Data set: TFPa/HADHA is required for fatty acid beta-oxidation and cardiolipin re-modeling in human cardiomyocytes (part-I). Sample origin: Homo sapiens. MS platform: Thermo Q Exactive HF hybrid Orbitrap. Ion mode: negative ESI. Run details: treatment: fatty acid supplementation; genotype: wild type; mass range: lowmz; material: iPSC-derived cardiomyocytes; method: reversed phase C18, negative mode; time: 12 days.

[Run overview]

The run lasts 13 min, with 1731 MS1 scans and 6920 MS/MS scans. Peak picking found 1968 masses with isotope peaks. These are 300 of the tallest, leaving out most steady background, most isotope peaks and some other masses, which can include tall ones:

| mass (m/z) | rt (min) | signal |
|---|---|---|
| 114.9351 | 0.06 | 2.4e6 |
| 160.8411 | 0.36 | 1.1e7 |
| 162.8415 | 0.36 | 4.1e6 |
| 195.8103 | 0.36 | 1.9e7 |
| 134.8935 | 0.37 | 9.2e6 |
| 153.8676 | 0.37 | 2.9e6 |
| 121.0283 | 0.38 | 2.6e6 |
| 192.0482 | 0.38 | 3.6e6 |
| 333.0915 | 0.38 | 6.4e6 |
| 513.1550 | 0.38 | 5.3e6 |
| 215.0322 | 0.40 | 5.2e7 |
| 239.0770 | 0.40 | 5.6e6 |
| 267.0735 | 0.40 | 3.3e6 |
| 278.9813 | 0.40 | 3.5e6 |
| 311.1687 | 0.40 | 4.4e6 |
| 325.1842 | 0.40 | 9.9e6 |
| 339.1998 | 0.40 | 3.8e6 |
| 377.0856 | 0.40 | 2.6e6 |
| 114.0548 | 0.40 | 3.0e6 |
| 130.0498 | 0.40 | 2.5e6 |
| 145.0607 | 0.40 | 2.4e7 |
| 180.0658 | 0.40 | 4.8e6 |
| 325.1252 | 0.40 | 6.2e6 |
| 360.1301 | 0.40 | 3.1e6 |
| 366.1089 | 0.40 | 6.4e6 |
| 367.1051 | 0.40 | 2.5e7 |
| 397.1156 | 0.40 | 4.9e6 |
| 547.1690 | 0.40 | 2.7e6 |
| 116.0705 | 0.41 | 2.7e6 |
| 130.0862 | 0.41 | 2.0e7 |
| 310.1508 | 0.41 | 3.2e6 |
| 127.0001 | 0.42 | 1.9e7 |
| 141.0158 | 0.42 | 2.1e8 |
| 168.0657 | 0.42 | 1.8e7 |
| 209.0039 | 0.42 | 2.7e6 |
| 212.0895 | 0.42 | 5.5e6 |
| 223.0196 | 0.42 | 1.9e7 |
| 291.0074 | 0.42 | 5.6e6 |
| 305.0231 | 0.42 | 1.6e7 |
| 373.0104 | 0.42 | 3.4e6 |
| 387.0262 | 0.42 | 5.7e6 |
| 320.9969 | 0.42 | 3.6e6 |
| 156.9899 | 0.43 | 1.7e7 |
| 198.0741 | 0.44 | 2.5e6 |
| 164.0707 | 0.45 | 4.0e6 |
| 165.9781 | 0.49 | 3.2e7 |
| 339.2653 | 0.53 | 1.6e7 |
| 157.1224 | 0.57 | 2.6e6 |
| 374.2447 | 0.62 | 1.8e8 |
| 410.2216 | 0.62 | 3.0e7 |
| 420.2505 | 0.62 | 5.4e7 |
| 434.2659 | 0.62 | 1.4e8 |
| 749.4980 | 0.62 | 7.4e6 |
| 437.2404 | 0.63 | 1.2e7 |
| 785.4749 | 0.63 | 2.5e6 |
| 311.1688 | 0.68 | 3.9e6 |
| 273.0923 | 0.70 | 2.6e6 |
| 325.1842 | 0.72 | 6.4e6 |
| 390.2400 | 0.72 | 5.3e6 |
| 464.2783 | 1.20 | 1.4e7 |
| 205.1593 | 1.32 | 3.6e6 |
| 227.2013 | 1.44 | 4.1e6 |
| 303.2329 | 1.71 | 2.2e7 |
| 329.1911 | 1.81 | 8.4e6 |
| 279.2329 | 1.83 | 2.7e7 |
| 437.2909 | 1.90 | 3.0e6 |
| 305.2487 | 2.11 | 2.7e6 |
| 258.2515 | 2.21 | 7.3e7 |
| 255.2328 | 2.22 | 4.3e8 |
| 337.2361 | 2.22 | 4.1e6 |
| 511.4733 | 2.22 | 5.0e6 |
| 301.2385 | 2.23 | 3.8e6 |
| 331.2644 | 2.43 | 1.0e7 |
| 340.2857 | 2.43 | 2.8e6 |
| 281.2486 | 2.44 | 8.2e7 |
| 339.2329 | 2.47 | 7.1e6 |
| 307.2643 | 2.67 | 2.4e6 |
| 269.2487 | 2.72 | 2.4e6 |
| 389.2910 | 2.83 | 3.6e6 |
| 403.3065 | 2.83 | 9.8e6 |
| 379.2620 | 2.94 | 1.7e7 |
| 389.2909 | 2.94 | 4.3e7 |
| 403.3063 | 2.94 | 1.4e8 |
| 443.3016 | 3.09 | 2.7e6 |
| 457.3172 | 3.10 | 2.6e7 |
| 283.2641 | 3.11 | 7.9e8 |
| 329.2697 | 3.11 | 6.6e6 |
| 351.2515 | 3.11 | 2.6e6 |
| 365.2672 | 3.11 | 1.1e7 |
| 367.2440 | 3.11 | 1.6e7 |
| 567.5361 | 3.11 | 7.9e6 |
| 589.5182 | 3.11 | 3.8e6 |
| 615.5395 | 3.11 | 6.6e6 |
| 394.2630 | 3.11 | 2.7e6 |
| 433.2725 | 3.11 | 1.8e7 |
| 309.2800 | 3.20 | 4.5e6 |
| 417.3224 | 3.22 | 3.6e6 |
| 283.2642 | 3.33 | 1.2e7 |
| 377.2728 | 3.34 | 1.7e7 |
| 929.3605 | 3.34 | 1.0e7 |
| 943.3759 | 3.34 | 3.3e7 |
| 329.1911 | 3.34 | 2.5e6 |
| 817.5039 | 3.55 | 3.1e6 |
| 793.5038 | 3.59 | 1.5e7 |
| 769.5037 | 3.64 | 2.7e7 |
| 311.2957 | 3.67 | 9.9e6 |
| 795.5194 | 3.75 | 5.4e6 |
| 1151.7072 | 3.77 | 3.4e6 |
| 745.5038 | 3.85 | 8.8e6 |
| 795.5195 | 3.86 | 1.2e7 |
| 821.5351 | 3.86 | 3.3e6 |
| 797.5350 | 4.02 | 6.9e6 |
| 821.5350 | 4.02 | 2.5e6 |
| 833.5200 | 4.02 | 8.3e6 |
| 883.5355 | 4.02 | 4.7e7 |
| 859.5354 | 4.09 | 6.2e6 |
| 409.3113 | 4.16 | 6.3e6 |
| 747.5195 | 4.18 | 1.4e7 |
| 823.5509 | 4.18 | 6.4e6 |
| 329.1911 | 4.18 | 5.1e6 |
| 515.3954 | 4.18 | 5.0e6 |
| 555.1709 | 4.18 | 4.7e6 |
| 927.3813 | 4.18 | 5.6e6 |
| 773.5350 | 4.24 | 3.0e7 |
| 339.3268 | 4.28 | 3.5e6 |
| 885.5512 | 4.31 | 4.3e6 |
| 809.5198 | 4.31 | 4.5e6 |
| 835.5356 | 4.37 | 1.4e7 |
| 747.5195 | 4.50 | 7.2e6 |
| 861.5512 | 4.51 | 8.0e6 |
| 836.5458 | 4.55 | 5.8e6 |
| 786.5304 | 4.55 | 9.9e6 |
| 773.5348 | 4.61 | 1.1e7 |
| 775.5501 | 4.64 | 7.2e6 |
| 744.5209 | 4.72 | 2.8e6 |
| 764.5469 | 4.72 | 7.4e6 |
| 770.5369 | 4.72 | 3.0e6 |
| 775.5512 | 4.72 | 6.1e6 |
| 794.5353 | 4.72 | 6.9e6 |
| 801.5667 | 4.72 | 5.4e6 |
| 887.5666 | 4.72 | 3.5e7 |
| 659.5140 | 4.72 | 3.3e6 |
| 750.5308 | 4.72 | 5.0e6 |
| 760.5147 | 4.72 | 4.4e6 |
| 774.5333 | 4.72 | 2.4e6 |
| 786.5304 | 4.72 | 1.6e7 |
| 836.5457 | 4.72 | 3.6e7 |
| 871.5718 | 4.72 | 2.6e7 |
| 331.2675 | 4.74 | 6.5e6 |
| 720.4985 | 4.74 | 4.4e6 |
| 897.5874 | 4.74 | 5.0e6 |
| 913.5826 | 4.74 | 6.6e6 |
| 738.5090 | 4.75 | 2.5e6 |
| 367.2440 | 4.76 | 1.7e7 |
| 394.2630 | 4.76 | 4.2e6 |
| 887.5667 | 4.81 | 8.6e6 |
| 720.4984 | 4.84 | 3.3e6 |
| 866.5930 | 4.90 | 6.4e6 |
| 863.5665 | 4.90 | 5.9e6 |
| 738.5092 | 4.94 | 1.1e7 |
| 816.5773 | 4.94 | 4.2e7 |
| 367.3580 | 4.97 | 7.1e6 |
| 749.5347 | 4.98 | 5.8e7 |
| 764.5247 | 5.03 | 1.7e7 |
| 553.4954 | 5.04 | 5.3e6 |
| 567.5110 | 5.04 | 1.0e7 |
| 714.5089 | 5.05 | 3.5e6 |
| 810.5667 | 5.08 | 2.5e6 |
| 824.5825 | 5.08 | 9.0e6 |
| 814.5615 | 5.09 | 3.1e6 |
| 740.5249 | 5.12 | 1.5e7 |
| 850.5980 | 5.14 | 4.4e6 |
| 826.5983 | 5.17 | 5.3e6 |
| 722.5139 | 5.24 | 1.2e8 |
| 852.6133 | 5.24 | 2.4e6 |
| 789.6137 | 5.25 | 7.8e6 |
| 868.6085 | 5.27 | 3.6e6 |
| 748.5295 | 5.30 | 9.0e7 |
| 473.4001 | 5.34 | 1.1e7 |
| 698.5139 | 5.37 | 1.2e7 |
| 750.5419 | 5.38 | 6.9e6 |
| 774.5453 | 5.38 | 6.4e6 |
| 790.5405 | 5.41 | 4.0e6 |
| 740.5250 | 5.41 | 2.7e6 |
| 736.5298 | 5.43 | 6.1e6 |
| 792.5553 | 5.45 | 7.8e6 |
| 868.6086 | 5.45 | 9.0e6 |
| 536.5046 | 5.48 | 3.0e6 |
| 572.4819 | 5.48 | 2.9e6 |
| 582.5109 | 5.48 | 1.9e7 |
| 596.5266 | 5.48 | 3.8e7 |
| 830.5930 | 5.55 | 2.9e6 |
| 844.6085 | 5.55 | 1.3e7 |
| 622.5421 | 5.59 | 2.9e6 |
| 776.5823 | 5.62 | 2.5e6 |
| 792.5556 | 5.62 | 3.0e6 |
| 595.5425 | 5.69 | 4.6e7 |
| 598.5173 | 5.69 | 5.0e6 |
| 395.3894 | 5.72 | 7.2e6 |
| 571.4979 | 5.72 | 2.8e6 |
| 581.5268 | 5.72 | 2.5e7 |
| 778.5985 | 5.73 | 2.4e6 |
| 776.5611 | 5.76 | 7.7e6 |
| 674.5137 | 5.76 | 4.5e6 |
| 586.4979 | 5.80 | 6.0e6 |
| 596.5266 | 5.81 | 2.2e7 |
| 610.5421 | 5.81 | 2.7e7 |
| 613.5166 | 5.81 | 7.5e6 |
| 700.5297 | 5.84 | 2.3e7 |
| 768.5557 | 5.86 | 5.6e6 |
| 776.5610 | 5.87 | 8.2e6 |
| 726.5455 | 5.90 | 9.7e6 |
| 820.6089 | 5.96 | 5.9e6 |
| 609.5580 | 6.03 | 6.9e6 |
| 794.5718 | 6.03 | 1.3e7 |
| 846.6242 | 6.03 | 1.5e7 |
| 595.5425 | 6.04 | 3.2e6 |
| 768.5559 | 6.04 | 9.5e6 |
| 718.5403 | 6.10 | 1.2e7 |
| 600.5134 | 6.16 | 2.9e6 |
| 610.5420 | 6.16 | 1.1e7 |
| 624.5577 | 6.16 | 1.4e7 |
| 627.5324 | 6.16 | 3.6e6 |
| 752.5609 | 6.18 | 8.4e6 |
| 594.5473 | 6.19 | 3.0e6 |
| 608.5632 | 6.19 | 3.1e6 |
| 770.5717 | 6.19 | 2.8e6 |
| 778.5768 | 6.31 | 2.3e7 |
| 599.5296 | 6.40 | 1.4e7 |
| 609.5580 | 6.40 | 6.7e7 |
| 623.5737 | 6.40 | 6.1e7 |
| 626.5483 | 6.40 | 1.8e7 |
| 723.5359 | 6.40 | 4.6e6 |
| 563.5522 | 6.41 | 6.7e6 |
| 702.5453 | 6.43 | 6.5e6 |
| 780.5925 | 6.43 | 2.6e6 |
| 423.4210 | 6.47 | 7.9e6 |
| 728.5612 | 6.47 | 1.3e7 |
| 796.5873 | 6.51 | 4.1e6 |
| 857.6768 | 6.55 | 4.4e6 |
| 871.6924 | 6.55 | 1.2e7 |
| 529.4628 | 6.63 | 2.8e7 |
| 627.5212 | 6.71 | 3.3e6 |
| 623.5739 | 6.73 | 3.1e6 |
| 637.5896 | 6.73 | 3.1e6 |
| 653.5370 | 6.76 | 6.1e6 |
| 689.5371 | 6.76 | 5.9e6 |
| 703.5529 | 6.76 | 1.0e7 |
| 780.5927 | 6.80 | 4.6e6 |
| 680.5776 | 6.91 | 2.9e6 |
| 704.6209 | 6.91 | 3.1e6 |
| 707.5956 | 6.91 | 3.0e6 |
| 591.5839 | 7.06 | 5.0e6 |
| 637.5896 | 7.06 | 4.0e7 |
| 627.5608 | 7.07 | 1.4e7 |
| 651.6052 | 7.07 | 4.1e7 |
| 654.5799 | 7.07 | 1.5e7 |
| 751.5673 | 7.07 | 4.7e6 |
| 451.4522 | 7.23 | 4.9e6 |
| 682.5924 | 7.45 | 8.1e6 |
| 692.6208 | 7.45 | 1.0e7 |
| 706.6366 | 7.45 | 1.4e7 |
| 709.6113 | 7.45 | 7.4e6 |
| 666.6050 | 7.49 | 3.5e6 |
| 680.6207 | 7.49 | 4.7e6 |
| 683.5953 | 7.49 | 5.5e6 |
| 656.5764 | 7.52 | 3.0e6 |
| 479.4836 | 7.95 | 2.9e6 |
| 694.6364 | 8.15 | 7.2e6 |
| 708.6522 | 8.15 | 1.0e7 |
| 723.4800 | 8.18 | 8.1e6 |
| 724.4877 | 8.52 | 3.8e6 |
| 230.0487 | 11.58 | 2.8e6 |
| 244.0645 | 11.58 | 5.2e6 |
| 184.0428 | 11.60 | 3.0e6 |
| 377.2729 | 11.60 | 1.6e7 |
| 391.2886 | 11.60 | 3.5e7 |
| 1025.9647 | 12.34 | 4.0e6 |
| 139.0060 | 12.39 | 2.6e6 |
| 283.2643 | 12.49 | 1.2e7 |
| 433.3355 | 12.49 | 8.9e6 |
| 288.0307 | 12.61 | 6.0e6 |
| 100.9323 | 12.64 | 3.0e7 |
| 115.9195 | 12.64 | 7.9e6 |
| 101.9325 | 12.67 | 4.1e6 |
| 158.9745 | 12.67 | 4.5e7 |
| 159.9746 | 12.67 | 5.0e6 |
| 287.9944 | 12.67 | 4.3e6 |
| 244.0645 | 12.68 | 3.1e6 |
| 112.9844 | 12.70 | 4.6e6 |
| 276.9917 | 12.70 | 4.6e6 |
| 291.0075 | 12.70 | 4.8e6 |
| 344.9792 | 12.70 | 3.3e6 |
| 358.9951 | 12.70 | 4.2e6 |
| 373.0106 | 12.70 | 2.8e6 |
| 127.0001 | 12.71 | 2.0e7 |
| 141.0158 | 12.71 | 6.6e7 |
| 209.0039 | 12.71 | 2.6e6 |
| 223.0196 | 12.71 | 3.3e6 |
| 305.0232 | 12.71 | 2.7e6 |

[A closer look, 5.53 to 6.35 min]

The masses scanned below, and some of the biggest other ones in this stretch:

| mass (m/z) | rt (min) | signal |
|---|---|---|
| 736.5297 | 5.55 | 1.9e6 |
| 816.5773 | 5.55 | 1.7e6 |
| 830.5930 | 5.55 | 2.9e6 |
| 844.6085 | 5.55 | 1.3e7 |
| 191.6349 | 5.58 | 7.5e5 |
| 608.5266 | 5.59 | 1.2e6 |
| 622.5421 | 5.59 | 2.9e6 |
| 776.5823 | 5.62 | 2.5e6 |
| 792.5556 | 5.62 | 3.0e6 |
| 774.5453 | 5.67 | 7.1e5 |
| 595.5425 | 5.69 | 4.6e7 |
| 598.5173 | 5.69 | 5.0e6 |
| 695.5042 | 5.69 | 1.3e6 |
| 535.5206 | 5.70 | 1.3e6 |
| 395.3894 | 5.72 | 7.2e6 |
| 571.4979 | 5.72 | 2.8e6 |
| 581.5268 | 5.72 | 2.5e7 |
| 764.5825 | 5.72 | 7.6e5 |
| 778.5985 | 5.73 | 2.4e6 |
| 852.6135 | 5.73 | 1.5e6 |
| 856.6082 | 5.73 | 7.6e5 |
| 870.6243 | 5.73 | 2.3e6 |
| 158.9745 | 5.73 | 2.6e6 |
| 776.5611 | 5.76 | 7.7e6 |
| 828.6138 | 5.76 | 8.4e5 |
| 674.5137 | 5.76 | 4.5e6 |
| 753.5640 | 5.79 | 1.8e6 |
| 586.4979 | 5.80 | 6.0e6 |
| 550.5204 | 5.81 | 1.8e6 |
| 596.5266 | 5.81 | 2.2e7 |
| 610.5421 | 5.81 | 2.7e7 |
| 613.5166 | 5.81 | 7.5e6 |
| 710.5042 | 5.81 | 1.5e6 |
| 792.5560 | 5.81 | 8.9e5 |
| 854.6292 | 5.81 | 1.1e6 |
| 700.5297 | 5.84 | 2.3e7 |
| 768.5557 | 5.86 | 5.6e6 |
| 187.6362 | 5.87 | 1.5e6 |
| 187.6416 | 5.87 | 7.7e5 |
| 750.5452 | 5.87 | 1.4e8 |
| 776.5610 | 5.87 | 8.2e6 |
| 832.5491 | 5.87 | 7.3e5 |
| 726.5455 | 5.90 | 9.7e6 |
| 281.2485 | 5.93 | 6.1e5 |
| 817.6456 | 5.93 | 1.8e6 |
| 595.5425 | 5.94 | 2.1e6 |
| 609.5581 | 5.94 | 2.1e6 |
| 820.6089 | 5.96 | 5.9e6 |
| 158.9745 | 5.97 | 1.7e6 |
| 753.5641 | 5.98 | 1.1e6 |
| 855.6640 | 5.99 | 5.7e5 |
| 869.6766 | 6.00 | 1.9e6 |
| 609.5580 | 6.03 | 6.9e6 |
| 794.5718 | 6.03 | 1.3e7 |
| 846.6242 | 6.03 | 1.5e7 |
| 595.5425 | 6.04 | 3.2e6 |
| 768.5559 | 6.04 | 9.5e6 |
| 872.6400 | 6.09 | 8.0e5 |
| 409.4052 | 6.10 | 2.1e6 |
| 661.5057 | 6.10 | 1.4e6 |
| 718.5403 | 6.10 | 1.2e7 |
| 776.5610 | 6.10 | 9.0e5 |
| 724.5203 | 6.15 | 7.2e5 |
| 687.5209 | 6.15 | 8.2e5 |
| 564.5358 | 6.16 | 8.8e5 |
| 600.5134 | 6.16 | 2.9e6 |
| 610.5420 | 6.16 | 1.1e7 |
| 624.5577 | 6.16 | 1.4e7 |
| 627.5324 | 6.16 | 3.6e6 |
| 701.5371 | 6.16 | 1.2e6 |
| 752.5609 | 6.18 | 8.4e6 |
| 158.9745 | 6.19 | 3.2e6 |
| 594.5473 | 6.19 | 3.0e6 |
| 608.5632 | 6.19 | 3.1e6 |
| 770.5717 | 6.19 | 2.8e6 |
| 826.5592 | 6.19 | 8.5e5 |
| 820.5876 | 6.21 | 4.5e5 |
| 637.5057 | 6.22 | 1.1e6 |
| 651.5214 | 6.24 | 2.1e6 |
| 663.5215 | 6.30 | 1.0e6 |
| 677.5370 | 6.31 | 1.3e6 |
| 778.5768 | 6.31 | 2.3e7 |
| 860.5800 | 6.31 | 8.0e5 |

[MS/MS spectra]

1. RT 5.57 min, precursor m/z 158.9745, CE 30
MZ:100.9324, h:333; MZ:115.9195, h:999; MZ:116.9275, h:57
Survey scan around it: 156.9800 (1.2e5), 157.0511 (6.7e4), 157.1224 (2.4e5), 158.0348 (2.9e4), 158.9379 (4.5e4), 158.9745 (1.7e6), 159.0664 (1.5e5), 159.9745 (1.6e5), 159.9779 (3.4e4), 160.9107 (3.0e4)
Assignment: Reads as inorganic or metal-containing ion.

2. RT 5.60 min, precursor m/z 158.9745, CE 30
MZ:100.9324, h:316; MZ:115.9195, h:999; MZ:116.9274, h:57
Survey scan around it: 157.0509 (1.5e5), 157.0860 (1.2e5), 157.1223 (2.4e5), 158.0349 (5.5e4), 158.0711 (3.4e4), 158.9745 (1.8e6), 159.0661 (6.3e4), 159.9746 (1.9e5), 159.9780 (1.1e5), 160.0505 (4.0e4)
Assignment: Reads as inorganic or metal-containing ion.

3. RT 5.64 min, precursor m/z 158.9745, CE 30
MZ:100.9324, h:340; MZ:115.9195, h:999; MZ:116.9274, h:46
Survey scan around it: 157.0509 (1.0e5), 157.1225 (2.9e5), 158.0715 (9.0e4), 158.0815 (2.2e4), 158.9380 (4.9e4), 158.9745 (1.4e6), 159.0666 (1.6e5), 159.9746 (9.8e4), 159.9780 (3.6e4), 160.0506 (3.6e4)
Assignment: Reads as inorganic or metal-containing ion.

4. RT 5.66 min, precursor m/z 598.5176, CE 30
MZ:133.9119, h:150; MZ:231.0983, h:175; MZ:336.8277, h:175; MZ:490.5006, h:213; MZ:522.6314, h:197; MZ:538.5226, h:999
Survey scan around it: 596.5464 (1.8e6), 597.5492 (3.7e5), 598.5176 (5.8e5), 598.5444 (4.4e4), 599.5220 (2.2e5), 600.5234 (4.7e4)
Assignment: Reads as inorganic or metal-containing ion.

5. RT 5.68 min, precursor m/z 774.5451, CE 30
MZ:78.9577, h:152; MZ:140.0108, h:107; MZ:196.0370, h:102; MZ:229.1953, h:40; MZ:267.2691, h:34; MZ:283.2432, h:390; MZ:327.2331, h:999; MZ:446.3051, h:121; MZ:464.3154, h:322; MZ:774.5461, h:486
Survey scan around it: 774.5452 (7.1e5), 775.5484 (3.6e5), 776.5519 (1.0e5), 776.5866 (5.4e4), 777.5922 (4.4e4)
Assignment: A weak lead: PE O-40:7, C45H78NO7P, [M-H]-.
Fragment ions:
  140.0108 C2H7NO4P-
  196.0370 C5H11NO5P-
  229.1953 C17H25-
  283.2432 C21H31-
  327.2331 C22H31O2-
  446.3051 C23H45NO5P-
  464.3154 C23H47NO6P-
  774.5461 precursor

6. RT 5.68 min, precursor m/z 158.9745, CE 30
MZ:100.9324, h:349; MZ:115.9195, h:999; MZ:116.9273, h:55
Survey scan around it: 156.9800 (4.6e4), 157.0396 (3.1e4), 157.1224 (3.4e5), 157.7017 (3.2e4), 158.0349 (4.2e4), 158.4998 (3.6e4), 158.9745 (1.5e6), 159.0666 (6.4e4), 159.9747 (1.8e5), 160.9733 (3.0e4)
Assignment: Reads as inorganic or metal-containing ion.

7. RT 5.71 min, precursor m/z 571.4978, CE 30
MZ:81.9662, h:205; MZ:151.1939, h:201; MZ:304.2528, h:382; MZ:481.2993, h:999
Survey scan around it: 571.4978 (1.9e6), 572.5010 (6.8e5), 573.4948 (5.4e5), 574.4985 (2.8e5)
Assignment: Best ion formula, uncertain: C34H68ClN2O2-. Another ion of the same compound would help confirm this. Some main peaks are unassigned, so the spectrum may be mixed.

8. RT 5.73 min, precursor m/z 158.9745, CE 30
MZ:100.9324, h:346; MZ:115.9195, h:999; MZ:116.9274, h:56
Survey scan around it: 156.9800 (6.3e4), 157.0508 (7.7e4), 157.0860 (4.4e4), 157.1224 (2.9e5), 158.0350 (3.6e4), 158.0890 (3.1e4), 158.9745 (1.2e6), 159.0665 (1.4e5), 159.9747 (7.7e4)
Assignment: Reads as inorganic or metal-containing ion.

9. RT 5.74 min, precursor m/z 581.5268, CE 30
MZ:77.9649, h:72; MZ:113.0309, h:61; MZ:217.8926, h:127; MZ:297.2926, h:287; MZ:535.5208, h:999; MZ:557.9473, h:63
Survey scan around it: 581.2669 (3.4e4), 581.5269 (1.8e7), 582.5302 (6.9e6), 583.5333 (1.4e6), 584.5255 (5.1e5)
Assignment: Elutes with scan 7, and together they fit one molecule, C34H68N2O2, as [M+Cl]- there and [M+HCOO]- here. That would make the ion C35H69N2O4-.
Fragment ions:
  535.5208 C34H67N2O2- (CH2O2 lost)

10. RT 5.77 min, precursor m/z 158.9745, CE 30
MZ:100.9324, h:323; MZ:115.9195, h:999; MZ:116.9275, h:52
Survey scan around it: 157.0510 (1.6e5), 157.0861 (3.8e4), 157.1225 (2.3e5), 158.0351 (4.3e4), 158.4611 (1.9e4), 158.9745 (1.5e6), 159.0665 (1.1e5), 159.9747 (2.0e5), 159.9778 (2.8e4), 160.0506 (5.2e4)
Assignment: Reads as inorganic or metal-containing ion.

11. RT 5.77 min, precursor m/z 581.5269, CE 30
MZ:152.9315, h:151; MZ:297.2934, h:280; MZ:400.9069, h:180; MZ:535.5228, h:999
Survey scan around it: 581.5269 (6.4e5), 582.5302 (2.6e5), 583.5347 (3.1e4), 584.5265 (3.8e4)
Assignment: Elutes with scan 7, and the two masses fit one molecule, C34H68N2O2, as [M+Cl]- there and [M+HCOO]- here. That would make the ion C35H69N2O4-.

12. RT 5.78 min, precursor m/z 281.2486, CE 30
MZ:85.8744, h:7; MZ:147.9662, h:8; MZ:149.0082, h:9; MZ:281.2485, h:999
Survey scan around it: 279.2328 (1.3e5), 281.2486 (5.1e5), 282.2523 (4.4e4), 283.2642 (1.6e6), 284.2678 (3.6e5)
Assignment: Composition C18H33O2-; not identified further. Possibly formed in the source.

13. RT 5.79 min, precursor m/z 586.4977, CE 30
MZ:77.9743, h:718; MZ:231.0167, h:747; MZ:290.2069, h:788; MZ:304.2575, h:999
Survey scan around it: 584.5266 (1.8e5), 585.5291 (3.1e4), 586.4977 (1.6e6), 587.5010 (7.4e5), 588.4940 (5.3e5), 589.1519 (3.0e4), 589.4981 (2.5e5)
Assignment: Composition C35H69ClNO3-; not identified further. Another ion of the same compound would help confirm this. Some main peaks are unassigned, so the spectrum may be mixed.

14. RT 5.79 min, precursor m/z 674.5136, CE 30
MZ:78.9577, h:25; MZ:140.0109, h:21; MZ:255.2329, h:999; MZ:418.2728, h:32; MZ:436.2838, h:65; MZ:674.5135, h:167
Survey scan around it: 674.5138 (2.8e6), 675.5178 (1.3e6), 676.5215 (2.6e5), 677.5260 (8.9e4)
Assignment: Composition C37H73NO7P-; not identified further. Likely class: Glycerophospholipids.
Fragment ions:
  255.2329 C16H31O2-
  436.2838 C21H43NO6P-
  674.5135 precursor

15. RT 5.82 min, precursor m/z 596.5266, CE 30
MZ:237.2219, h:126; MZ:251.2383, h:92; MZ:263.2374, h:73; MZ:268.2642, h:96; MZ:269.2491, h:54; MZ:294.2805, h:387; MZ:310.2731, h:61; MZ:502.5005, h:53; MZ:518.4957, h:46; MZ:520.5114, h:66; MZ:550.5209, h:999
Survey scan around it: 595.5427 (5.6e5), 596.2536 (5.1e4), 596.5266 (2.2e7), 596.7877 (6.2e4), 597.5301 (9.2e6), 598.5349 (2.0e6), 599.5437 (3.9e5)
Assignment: Elutes with scan 13, and together they fit one molecule, C35H69NO3, as [M+Cl]- there and [M+HCOO]- here. So this ion is probably C36H70NO5-.
Fragment ions:
  237.2219 C16H29O-
  251.2383 C17H31O-
  263.2374 C18H31O-
  268.2642 C17H34NO-
  269.2491 C17H33O2-
  294.2805 C19H36NO-
  502.5005 C34H64NO- (C2H6O4 lost)
  550.5209 C35H68NO3- (CH2O2 lost)

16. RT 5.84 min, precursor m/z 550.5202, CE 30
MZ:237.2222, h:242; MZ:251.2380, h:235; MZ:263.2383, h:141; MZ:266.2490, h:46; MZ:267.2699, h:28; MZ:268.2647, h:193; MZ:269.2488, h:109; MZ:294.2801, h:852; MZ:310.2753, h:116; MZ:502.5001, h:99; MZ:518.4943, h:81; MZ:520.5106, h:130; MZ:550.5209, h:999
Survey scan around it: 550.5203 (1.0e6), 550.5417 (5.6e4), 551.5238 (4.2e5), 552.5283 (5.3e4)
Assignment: Elutes with scan 13, and the two masses fit one molecule, C35H69NO3, as [M+Cl]- there and [M-H]- here. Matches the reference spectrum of Cer 35:1;O2: C35H69NO3, ion [M-H]-.
Fragment ions:
  237.2222 C16H29O-
  251.2380 C17H31O-
  263.2383 C18H31O-
  268.2647 C17H34NO-
  269.2488 C17H33O2-
  294.2801 C19H36NO-
  310.2753 C19H36NO2-
  502.5001 C34H64NO- (CH4O2 lost)
  518.4943 C34H64NO2- (CH4O lost)
  520.5106 C34H66NO2- (CH2O lost)
  550.5209 precursor

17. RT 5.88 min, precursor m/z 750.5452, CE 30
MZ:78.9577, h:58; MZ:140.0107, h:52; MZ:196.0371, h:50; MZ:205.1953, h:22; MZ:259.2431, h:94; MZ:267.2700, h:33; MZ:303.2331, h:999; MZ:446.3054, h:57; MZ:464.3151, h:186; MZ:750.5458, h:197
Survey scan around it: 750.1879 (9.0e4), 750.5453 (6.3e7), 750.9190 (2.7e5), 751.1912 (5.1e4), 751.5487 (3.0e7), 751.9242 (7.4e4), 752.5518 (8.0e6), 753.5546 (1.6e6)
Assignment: Composition C43H77NO7P-; not identified further.
Fragment ions:
  196.0371 C5H11NO5P-
  259.2431 C19H31-
  303.2331 C20H31O2-
  464.3151 C23H47NO6P-
  750.5458 precursor

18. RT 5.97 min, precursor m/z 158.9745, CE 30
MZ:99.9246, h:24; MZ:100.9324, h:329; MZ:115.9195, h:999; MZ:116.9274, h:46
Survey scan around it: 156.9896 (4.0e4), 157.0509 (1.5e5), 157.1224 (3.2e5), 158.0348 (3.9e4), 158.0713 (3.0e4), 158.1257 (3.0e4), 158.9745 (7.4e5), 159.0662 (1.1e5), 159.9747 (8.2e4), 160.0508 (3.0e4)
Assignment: Reads as inorganic or metal-containing ion.

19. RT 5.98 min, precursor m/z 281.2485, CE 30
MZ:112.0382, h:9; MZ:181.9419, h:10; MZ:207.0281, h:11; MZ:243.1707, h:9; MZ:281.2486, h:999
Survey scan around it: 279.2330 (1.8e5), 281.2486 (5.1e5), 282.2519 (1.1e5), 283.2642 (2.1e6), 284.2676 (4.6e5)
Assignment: Composition C18H33O2-; not identified further. Possibly formed in the source.

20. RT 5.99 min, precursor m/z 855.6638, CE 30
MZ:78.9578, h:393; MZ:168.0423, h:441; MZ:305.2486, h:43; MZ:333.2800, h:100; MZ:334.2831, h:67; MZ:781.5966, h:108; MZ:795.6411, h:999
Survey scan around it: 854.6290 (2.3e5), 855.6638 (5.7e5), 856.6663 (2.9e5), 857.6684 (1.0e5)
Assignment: Level 3: SM 42:3;O2 | C47H91N2O6P | [M+HCOO]-.
Fragment ions:
  168.0423 C4H11NO4P-
  305.2486 C20H33O2-
  333.2800 C22H37O2-
  781.5966 C45H84NO7P-•

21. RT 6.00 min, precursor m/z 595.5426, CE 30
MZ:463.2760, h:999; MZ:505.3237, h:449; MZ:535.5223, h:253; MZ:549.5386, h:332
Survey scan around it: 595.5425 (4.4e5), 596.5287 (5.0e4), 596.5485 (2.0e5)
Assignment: Best ion formula, uncertain: C36H71N2O4-. Some main peaks are unassigned, so the spectrum may be mixed.

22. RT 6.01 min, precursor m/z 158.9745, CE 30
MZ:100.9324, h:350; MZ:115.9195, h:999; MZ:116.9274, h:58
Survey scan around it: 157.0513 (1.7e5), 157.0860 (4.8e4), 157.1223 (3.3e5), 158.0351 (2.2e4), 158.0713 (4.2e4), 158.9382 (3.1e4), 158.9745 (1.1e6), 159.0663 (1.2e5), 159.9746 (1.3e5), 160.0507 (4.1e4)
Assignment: Reads as inorganic or metal-containing ion.

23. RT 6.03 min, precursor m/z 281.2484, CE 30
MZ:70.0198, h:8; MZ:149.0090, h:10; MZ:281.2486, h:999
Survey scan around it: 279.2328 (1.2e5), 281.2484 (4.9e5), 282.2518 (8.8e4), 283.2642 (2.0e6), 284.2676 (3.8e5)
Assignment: Composition C18H33O2-; not identified further. Possibly formed in the source.

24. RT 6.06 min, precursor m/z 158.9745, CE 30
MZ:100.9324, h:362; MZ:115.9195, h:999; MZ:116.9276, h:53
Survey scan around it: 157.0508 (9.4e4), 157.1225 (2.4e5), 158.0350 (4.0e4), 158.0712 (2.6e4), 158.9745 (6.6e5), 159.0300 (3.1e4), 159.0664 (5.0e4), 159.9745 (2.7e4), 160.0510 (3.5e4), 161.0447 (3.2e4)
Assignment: Reads as inorganic or metal-containing ion.

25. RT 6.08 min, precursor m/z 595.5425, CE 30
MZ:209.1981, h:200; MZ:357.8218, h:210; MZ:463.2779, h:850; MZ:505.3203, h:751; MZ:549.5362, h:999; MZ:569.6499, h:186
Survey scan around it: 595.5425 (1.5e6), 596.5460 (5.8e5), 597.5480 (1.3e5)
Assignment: Composition C36H71N2O4-; not identified further. This scan alone may not settle the call. Some main peaks are unassigned, so the spectrum may be mixed.

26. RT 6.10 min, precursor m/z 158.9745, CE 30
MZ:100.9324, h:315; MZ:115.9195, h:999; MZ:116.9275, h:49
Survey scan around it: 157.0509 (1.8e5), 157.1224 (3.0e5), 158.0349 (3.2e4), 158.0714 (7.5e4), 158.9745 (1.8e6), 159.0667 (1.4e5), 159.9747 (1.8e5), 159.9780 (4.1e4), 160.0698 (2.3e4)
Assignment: Reads as inorganic or metal-containing ion.

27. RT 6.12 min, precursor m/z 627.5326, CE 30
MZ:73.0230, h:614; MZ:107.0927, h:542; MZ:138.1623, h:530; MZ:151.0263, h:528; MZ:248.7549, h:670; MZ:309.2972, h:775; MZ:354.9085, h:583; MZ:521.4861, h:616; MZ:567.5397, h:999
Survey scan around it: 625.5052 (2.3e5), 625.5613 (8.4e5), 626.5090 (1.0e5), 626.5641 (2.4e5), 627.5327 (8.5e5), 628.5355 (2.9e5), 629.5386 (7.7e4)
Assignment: Reads as inorganic or metal-containing ion. This scan alone may not settle the call.

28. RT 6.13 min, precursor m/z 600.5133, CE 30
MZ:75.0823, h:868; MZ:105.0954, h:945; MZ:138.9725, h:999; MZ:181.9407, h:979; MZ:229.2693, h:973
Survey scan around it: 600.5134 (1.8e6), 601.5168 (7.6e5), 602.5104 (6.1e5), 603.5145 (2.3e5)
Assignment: Best ion formula, uncertain: C36H71ClNO3-. Another ion of the same compound would help confirm this. Some main peaks are unassigned, so the spectrum may be mixed.

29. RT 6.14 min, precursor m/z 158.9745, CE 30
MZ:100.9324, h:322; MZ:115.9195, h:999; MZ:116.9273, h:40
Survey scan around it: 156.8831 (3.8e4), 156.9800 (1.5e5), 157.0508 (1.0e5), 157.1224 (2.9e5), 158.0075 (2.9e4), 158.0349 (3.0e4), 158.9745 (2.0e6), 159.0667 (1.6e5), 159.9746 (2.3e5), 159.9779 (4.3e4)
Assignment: Reads as inorganic or metal-containing ion.

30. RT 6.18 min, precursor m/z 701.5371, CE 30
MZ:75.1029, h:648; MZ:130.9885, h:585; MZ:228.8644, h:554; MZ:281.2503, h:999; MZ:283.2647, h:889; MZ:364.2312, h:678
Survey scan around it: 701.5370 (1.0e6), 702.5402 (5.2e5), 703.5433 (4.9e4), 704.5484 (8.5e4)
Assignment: Best ion formula, uncertain: C43H73O7-. This scan alone may not settle the call. Some main peaks are unassigned, so the spectrum may be mixed.

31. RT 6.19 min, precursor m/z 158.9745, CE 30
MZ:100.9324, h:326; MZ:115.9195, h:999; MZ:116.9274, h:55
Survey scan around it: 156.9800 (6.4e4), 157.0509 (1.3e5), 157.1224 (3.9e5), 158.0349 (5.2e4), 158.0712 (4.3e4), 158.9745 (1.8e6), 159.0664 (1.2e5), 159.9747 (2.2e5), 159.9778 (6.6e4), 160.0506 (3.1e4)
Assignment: Reads as inorganic or metal-containing ion.

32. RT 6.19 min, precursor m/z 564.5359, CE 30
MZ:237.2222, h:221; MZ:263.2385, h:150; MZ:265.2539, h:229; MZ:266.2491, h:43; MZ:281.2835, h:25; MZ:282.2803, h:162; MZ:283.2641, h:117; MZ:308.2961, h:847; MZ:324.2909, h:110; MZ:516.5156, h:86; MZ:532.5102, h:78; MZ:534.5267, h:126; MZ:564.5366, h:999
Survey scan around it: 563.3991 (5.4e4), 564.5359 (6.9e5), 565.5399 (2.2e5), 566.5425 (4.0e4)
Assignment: Appears at about the same time as scan 28, and together they fit one molecule, C36H71NO3, as [M+Cl]- there and [M-H]- here. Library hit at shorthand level: Cer 36:1;O2 | C36H71NO3 | [M-H]-. Sum composition; the individual chains are not resolved.
Fragment ions:
  237.2222 C16H29O-
  263.2385 C18H31O-
  265.2539 C18H33O-
  282.2803 C18H36NO-
  283.2641 C18H35O2-
  308.2961 C20H38NO-
  324.2909 C20H38NO2-
  532.5102 C35H66NO2- (CH4O lost)
  534.5267 C35H68NO2- (CH2O lost)
  564.5366 precursor

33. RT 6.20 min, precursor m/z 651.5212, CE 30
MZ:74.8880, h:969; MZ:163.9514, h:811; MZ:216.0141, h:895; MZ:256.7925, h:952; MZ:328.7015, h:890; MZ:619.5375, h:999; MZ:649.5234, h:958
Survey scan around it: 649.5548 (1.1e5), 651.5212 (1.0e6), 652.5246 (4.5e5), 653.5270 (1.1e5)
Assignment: Reads as inorganic or metal-containing ion.

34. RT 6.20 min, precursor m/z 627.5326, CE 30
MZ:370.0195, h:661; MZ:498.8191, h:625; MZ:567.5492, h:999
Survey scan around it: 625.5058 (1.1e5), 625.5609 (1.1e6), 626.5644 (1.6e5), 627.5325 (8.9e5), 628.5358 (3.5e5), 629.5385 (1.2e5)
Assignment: Appears at about the same time as scan 32, and the two masses fit one molecule, C36H71NO3, as [M-H]- there and [M+NO3]- here. Without that clue: Reads as inorganic or metal-containing ion. This scan alone may not settle the call.

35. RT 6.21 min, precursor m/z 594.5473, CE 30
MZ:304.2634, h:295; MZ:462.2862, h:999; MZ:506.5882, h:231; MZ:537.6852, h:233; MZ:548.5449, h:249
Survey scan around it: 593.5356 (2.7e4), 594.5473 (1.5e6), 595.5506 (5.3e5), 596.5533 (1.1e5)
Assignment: Best ion formula, uncertain: C37H72NO4-.

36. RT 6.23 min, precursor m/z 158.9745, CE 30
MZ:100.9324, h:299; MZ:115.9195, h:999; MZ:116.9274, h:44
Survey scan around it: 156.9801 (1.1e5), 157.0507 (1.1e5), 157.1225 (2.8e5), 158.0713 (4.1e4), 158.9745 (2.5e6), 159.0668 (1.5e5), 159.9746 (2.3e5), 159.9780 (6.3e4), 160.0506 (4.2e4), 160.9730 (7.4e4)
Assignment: Reads as inorganic or metal-containing ion.

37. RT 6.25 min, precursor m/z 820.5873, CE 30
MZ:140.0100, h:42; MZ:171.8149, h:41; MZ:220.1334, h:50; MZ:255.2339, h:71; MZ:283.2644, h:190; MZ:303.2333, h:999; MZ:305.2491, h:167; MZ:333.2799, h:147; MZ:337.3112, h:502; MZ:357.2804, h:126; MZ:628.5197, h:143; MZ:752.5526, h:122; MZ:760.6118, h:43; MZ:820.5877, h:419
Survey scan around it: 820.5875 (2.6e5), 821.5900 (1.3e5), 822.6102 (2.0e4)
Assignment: Likely formula C47H84NO8P ([M-H]-, ion C47H83NO8P-).
Fragment ions:
  220.1334 C13H18NO2-
  283.2644 C18H35O2-
  303.2333 C20H31O2-
  305.2491 C20H33O2-
  333.2799 C22H37O2-
  337.3112 C22H41O2-
  357.2804 C24H37O2-
  820.5877 precursor

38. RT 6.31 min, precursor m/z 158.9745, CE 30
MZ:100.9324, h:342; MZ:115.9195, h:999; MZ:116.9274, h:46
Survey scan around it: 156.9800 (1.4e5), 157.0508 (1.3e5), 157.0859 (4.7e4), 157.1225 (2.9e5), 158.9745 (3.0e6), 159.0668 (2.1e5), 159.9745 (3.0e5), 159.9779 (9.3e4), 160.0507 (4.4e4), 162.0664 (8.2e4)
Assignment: Reads as inorganic or metal-containing ion.

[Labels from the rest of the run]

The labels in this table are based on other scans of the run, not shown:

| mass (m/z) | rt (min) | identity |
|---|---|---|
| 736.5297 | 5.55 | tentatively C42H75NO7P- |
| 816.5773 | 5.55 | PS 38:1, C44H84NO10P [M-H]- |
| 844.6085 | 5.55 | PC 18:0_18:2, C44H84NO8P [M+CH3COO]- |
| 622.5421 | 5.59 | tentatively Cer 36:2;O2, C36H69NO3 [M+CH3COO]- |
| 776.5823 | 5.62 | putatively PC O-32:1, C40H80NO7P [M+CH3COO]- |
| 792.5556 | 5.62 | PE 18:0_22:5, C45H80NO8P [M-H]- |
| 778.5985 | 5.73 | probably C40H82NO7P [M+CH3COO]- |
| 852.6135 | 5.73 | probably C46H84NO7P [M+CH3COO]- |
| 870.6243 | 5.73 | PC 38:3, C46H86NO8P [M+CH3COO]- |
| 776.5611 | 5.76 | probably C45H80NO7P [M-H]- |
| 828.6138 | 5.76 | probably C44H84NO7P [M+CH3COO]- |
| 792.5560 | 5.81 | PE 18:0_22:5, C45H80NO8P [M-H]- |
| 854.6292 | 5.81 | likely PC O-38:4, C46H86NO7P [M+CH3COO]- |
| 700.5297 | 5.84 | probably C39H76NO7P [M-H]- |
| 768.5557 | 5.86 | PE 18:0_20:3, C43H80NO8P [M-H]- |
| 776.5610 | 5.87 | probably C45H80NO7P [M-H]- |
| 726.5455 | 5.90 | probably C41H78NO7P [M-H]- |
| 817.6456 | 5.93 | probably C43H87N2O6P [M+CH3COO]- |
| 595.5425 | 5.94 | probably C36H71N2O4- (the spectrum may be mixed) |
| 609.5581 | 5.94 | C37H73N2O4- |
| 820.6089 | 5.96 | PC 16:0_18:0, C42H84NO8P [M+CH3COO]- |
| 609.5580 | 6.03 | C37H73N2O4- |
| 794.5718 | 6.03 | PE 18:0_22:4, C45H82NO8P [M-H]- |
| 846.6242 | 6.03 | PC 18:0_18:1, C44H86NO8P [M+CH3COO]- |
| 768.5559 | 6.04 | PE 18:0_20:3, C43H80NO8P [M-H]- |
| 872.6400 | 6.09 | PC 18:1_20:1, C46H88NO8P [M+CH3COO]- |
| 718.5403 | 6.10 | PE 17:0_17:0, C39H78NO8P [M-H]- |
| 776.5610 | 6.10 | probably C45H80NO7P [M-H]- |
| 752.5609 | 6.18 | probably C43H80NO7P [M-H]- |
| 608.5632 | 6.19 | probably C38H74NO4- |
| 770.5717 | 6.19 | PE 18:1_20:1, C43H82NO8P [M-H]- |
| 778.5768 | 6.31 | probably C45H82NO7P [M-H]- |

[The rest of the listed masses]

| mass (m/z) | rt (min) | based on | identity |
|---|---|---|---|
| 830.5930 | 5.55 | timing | probably [M+HCOO]- of the molecule that gives 844.6085 (PC 18:0_18:2) |
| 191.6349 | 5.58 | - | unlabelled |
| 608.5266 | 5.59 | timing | probably [M+HCOO]- of the molecule that gives 622.5421 (tentatively Cer 36:2;O2) |
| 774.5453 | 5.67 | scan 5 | tentatively PE O-40:7, C45H78NO7P [M-H]- |
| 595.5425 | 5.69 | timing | probably [M+CH3COO]- of the molecule that gives 581.5268 (C34H68N2O2) |
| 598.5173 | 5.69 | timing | probably [M+NO3]- of the molecule that gives 581.5268 (C34H68N2O2) |
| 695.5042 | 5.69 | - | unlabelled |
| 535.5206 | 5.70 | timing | probably [M-H]- of the molecule that gives 581.5268 (C34H68N2O2) |
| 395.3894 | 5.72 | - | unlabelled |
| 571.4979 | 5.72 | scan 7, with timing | probably [M+Cl]- of the molecule that gives 581.5268 (C34H68N2O2) |
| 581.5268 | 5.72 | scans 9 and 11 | probably C35H69N2O4-, which with 535.5206, 595.5425, 571.4979 and 598.5173 fits [M+HCOO]- of C34H68N2O2 |
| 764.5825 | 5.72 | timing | probably [M+HCOO]- of the molecule that gives 778.5985 (C40H82NO7P) |
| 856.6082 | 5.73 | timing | probably [M+HCOO]- of the molecule that gives 870.6243 (PC 38:3) |
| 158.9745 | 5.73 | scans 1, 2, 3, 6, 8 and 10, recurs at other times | probably an inorganic or metal-containing ion (perhaps background, or a peak's tail) |
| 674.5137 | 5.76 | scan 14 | C37H73NO7P- |
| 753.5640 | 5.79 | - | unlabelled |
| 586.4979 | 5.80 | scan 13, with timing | probably [M+Cl]- of the molecule that gives 550.5204 (putatively Cer 35:1;O2) |
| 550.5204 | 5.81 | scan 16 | putatively Cer 35:1;O2, C35H69NO3 [M-H]- |
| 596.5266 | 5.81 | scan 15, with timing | probably [M+HCOO]- of the molecule that gives 550.5204 (putatively Cer 35:1;O2) |
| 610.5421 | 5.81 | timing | probably [M+CH3COO]- of the molecule that gives 550.5204 (putatively Cer 35:1;O2) |
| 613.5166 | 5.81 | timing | probably [M+NO3]- of the molecule that gives 550.5204 (putatively Cer 35:1;O2) |
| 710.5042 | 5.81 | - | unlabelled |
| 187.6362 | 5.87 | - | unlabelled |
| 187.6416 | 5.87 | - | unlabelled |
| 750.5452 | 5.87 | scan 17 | C43H77NO7P- |
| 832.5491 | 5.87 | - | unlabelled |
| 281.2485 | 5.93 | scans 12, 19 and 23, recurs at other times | probably C18H33O2- (perhaps background, or a peak's tail) |
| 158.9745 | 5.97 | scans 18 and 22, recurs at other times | probably an inorganic or metal-containing ion (perhaps background, or a peak's tail) |
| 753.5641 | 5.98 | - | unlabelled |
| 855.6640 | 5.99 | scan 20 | SM 42:3;O2, C47H91N2O6P [M+HCOO]- |
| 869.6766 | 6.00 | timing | probably [M+CH3COO]- of the molecule that gives 855.6640 (SM 42:3;O2) |
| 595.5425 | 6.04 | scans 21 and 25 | tentatively C36H71N2O4- (the spectrum may be mixed) |
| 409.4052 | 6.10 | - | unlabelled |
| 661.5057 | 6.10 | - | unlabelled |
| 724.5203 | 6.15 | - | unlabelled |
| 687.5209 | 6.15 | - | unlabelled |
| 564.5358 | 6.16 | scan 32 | putatively Cer 36:1;O2, C36H71NO3 [M-H]- |
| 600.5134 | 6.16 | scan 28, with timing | probably [M+Cl]- of the molecule that gives 564.5358 (putatively Cer 36:1;O2) |
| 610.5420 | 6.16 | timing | probably [M+HCOO]- of the molecule that gives 564.5358 (putatively Cer 36:1;O2) |
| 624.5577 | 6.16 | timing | probably [M+CH3COO]- of the molecule that gives 564.5358 (putatively Cer 36:1;O2) |
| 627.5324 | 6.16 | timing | probably [M+NO3]- of the molecule that gives 564.5358 (putatively Cer 36:1;O2) |
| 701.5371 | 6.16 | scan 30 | tentatively C43H73O7- (the spectrum may be mixed) |
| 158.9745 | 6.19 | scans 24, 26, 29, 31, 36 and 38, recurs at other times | probably an inorganic or metal-containing ion (perhaps background, or a peak's tail) |
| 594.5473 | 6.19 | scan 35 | tentatively C37H72NO4- |
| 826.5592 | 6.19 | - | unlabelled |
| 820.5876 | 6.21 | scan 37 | probably C47H84NO8P [M-H]- |
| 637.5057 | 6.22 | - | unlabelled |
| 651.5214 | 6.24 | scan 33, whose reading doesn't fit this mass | unlabelled |
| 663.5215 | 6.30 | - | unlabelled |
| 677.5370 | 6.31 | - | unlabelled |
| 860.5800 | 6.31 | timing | probably [M-H+CH3COONa]- of the molecule that gives 778.5768 (C45H82NO7P) |

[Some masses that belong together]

- At 5.55 min, 2 masses probably come from one molecule, PC 18:0_18:2 (C44H84NO8P): 844.6085 [M+CH3COO]- and 830.5930 [M+HCOO]-.
- At 5.59 min, 2 masses probably come from one molecule, tentatively Cer 36:2;O2 (C36H69NO3): 622.5421 [M+CH3COO]- and 608.5266 [M+HCOO]-.
- At 5.72 min, 5 masses probably come from one molecule, C34H68N2O2: 581.5268 [M+HCOO]-, 535.5206 [M-H]-, 595.5425 [M+CH3COO]-, 571.4979 [M+Cl]- and 598.5173 [M+NO3]-.
- At 5.73 min, 2 masses probably come from one molecule, PC 38:3 (C46H86NO8P): 870.6243 [M+CH3COO]- and 856.6082 [M+HCOO]-.
- At 5.73 min, 2 masses probably come from one molecule, C40H82NO7P: 778.5985 [M+CH3COO]- and 764.5825 [M+HCOO]-.
- At 5.81 min, 5 masses probably come from one molecule, putatively Cer 35:1;O2 (C35H69NO3): 550.5204 [M-H]-, 596.5266 [M+HCOO]-, 610.5421 [M+CH3COO]-, 586.4979 [M+Cl]- and 613.5166 [M+NO3]-.
- At 5.99 min, 2 masses probably come from one molecule, SM 42:3;O2 (C47H91N2O6P): 855.6640 [M+HCOO]- and 869.6766 [M+CH3COO]-.
- At 6.16 min, 5 masses probably come from one molecule, putatively Cer 36:1;O2 (C36H71NO3): 564.5358 [M-H]-, 610.5420 [M+HCOO]-, 624.5577 [M+CH3COO]-, 600.5134 [M+Cl]- and 627.5324 [M+NO3]-.
- At 6.31 min, 2 masses probably come from one molecule, C45H82NO7P: 778.5768 [M-H]- and 860.5800 [M-H+CH3COONa]-.